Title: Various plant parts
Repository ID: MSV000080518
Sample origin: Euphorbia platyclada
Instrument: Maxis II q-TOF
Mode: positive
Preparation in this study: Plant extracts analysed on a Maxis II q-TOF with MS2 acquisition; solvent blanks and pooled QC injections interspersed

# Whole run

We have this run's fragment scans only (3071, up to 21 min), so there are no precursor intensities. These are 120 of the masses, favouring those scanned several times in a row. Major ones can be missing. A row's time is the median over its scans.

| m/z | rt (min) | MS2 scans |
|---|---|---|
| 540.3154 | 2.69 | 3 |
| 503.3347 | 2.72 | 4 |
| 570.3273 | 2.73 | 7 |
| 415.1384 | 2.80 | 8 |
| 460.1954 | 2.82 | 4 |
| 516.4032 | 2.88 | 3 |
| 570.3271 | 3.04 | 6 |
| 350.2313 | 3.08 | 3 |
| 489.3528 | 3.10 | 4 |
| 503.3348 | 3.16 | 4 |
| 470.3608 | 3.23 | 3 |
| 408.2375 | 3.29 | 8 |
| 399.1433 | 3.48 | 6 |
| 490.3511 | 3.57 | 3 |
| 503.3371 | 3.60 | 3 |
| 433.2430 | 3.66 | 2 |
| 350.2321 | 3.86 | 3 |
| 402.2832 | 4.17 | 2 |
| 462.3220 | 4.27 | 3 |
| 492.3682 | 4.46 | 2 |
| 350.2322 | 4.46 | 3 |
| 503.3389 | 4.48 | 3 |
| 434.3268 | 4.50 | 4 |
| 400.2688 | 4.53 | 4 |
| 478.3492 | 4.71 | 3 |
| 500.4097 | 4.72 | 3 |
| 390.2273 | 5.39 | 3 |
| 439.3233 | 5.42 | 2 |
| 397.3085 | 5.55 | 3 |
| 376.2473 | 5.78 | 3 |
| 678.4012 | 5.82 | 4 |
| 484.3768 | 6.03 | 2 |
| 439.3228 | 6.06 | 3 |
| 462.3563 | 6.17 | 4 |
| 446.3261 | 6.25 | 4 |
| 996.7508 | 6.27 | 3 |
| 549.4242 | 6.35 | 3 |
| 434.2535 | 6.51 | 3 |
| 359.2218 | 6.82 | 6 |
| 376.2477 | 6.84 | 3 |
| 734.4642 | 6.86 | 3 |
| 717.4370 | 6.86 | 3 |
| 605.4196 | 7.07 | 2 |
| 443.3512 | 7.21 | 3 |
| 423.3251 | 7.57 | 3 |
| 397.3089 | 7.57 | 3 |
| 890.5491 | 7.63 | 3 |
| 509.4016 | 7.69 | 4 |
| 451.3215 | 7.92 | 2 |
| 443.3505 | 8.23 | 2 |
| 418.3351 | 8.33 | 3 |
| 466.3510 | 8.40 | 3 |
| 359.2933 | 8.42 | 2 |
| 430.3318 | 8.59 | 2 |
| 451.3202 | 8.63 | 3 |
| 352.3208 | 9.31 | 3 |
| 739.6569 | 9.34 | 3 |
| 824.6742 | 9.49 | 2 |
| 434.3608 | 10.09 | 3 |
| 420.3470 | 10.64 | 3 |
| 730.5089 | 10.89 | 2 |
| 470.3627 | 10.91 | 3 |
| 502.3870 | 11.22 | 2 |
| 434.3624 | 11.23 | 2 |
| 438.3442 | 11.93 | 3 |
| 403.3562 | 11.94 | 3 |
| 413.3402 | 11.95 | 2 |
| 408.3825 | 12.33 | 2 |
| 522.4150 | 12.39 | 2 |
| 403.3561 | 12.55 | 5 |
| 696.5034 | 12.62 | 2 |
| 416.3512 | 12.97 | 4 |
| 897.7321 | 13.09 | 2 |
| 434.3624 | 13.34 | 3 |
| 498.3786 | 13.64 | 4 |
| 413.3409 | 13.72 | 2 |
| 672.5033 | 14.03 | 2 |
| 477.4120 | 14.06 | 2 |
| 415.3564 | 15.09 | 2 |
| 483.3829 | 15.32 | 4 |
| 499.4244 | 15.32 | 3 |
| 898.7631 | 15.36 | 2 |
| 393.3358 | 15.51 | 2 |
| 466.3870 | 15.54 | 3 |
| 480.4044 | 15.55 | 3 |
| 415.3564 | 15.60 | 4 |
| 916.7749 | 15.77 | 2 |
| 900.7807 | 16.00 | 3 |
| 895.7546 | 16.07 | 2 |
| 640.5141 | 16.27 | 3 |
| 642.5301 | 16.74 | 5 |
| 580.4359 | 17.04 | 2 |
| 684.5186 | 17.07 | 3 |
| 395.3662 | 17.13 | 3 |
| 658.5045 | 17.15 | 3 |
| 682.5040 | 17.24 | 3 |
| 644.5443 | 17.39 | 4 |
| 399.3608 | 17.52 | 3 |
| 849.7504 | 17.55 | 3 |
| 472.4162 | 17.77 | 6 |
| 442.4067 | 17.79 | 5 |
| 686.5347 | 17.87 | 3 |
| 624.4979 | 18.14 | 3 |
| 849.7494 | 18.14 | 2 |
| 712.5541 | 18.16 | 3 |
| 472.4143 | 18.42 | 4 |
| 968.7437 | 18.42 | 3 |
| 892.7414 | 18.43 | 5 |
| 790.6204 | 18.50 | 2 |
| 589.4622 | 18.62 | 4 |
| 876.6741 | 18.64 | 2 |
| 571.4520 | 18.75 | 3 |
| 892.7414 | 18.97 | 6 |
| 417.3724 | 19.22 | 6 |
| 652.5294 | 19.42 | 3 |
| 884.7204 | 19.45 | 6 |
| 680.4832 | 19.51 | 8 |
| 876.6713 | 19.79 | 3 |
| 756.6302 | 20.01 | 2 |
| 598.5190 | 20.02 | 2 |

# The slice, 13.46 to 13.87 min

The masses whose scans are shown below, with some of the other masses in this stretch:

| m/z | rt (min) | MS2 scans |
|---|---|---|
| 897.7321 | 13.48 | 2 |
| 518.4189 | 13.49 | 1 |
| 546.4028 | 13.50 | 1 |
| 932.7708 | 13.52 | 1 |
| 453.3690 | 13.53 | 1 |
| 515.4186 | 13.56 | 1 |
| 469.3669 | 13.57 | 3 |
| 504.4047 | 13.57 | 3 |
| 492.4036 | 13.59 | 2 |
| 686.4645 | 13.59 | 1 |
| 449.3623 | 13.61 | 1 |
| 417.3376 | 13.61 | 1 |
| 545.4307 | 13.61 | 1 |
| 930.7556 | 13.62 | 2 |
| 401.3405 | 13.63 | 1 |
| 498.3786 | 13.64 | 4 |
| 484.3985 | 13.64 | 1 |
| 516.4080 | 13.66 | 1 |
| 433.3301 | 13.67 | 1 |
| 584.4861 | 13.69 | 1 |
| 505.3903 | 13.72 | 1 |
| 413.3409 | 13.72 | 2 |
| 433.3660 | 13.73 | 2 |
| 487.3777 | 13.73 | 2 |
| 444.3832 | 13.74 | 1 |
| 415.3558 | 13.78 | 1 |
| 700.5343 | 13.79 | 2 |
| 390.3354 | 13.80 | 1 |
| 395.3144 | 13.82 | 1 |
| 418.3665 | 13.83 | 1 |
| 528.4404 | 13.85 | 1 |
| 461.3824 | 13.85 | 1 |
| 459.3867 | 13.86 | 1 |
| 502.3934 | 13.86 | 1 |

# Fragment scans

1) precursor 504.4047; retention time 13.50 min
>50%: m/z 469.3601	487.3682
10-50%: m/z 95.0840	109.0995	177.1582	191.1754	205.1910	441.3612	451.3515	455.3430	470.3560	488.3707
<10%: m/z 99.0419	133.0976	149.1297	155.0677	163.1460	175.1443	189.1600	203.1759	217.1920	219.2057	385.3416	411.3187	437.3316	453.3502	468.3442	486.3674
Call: Likely formula C31H50O4 ([M+NH4]+, ion C31H54NO4+).

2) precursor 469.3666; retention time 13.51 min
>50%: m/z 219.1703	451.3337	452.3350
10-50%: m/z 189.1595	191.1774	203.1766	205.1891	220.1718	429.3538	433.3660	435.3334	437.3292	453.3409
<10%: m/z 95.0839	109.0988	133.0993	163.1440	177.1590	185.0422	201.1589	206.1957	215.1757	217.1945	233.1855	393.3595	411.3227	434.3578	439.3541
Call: Ion formula C31H49O3+; adduct and structure open. Possibly formed in the source. Much of the strong signal is not assigned to this ion.

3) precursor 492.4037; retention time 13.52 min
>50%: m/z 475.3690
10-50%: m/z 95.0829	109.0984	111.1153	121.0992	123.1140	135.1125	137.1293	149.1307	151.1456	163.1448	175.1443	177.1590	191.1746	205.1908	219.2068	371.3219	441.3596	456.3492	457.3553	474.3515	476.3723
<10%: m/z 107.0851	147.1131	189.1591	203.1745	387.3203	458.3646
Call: Ion formula C30H54NO4+; adduct and structure open. This scan alone may not settle the call.

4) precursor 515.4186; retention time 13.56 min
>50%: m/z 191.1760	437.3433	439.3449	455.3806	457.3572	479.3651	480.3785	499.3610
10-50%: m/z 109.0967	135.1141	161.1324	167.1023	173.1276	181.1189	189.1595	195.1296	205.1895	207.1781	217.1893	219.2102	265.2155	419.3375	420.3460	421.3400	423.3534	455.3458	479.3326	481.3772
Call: Precursor loses H2O + NH3 to 480.3785. No confident formula. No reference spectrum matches.

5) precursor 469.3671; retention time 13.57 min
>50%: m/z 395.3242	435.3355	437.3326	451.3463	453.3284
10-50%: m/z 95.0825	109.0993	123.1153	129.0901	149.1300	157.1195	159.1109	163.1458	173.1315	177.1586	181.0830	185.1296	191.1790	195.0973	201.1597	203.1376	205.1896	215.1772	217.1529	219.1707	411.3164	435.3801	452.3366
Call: Precursor loses NH3 to 452.3366, H2S to 435.3801. No confident formula. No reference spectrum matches.

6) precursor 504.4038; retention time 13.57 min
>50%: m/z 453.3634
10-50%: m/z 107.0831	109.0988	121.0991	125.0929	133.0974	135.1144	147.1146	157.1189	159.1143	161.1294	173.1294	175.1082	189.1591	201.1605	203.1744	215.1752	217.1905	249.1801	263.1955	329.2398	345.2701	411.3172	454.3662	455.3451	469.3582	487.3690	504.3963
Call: Ion formula C31H54NO4+; adduct and structure open. Much of the strong signal is not assigned to this ion.

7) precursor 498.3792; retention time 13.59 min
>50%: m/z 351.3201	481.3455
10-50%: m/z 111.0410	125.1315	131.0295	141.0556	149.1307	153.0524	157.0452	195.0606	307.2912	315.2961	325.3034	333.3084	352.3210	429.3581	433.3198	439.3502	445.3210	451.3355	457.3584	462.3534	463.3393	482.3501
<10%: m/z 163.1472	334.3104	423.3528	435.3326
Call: Precursor loses H2O + NH3 to 463.3393, 2 H2O to 462.3534. Fragments with one fitting formula: 125.1315 C9H17+. No confident formula. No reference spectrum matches.

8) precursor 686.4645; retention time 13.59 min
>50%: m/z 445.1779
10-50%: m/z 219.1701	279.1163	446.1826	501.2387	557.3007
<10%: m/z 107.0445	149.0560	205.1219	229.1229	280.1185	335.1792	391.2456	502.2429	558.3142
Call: Likely formula C40H60O8 ([M+NH4]+, ion C40H64NO8+).

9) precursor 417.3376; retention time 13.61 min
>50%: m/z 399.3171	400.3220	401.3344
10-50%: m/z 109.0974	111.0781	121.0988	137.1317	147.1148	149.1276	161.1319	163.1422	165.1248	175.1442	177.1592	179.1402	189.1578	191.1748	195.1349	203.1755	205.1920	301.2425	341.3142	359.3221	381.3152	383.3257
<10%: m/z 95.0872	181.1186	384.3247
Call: Precursor loses 2 H2O to 381.3152. Fragments with one fitting formula: 163.1422 C7H19N2O2+, 95.0872 C7H11+. No confident formula. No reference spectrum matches.

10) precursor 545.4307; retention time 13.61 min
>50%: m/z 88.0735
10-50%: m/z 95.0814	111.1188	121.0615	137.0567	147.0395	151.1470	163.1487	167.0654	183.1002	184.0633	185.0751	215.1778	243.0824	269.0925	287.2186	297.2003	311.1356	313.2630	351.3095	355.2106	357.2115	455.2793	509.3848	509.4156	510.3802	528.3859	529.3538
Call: Ion formula C33H57N2O4+; adduct and structure open. This ion alone may not settle the call.

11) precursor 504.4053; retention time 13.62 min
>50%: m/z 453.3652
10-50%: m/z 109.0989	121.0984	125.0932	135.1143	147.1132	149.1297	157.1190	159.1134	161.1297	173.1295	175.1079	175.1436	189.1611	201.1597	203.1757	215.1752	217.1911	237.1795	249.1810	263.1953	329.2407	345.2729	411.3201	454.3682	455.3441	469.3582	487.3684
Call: Likely formula C31H50O4 ([M+NH4]+, ion C31H54NO4+). Much of the strong signal is not assigned to this ion.

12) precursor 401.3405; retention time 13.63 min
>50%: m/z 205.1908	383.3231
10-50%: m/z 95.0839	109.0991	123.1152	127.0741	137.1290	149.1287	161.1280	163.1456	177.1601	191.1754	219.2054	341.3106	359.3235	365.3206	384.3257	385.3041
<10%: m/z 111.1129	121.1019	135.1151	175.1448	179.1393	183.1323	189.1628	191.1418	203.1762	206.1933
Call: Precursor loses 2 H2O to 365.3206. No confident formula. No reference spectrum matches.

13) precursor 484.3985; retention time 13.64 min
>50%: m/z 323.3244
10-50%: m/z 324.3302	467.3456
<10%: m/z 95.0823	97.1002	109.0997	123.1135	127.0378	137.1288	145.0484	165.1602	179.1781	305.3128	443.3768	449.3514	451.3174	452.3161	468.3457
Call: Ion formula probably C28H54NO5+. This ion alone may not settle the call. Much of the strong signal is not assigned to this ion.

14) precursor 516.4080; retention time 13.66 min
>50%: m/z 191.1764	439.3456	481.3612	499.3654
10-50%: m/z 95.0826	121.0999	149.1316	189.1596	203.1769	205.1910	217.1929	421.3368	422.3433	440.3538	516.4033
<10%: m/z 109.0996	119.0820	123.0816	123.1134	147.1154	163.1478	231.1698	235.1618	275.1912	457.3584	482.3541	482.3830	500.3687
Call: Ion formula probably C32H54NO4+. This scan alone may not settle the call. Confidence 0.67.
Assigned peaks: 516.4033 C32H54NO4+ precursor; 481.3612 C32H49O3+; 440.3538 C29H46NO2+; 422.3433 C29H44NO+; 163.1478 C12H19+; 147.1154 C11H15+; 123.0816 C8H11O+; 109.0996 C8H13+

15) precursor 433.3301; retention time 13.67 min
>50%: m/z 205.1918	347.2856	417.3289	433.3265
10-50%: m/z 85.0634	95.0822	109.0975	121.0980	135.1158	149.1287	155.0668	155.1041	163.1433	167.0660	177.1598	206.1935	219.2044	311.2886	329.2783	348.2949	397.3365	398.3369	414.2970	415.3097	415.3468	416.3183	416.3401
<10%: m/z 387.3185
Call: Ion formula probably C25H46NaO4+. This ion alone may not settle the call.

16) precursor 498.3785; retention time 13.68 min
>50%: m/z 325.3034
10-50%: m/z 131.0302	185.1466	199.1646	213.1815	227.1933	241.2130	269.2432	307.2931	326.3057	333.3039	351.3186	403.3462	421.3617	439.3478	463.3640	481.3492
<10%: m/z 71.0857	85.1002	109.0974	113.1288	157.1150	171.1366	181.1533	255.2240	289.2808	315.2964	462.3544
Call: Precursor loses NH3 to 481.3492. Fragments with one fitting formula: 85.1002 C6H13+, 71.0857 C5H11+. No confident formula. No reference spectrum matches.

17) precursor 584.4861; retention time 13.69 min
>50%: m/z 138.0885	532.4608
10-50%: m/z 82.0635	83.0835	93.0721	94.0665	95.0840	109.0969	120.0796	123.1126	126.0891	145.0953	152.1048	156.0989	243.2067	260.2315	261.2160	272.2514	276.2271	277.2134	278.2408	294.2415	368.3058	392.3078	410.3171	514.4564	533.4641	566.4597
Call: Likely formula C34H65NO6 ([M+H]+, ion C34H66NO6+).

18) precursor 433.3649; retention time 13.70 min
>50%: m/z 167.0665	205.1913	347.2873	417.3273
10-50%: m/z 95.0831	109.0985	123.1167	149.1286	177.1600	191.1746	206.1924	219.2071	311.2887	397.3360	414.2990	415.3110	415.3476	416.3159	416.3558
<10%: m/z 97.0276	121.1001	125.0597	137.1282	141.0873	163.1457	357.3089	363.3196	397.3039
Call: Tentative formulas, best first: C23H49N2O5+ 0.32. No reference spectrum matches.

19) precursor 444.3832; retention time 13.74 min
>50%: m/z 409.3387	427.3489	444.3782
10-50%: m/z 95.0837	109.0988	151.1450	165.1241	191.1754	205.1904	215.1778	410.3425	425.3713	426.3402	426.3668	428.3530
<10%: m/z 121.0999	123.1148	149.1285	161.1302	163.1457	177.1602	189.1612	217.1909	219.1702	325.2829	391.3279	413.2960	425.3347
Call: Ion formula C29H50NO2+; adduct and structure open. This scan alone may not settle the call. Much of the strong signal is not assigned to this ion.

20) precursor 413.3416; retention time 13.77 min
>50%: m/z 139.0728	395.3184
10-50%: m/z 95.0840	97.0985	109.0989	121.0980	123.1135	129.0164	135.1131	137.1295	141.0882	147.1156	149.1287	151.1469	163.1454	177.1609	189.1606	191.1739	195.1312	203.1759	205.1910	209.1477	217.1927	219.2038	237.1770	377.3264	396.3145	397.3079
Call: Precursor loses NH3 to 396.3145. No confident formula. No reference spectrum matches.

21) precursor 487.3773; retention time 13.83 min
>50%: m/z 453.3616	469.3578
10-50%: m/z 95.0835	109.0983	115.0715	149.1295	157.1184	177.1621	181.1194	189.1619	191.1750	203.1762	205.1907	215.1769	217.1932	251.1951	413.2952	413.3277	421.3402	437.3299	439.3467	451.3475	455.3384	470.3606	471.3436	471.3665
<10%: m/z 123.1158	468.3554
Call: Ion formula probably C31H51O4+. This ion alone may not settle the call. Much of the strong signal is not assigned to this ion.

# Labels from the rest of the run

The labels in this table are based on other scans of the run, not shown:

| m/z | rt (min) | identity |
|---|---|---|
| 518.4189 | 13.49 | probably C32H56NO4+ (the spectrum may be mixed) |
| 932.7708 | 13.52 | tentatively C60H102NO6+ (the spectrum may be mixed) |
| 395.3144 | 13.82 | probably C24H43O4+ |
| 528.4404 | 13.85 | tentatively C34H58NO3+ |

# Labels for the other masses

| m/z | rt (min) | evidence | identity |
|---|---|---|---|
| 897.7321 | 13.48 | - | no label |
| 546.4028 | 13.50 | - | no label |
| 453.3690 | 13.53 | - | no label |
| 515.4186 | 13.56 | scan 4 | no label |
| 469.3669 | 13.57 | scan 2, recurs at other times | probably C31H49O3+ (the spectrum may be mixed) (perhaps background, or a peak's tail) |
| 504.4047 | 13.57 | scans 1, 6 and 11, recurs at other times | probably C31H50O4 [M+NH4]+ (perhaps background, or a peak's tail) |
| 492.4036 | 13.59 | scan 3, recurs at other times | probably C30H54NO4+ (perhaps background, or a peak's tail) |
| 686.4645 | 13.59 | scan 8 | probably C40H60O8 [M+NH4]+ |
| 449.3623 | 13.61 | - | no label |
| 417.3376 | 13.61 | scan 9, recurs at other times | no label (perhaps background, or a peak's tail) |
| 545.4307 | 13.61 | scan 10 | probably C33H57N2O4+ |
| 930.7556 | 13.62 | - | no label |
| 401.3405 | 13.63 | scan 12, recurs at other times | no label (perhaps background, or a peak's tail) |
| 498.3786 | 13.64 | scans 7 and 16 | no label |
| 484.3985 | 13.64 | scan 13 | tentatively C28H54NO5+ (the spectrum may be mixed) |
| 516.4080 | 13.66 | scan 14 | tentatively C32H54NO4+ |
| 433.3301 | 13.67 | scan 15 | tentatively C25H46NaO4+ |
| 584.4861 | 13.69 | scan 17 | probably C34H65NO6 [M+H]+ |
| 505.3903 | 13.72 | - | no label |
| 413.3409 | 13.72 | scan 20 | no label |
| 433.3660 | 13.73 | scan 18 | no label |
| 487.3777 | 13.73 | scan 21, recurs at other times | tentatively C31H51O4+ (the spectrum may be mixed) (perhaps background, or a peak's tail) |
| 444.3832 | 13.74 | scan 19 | probably C29H50NO2+ (the spectrum may be mixed) |
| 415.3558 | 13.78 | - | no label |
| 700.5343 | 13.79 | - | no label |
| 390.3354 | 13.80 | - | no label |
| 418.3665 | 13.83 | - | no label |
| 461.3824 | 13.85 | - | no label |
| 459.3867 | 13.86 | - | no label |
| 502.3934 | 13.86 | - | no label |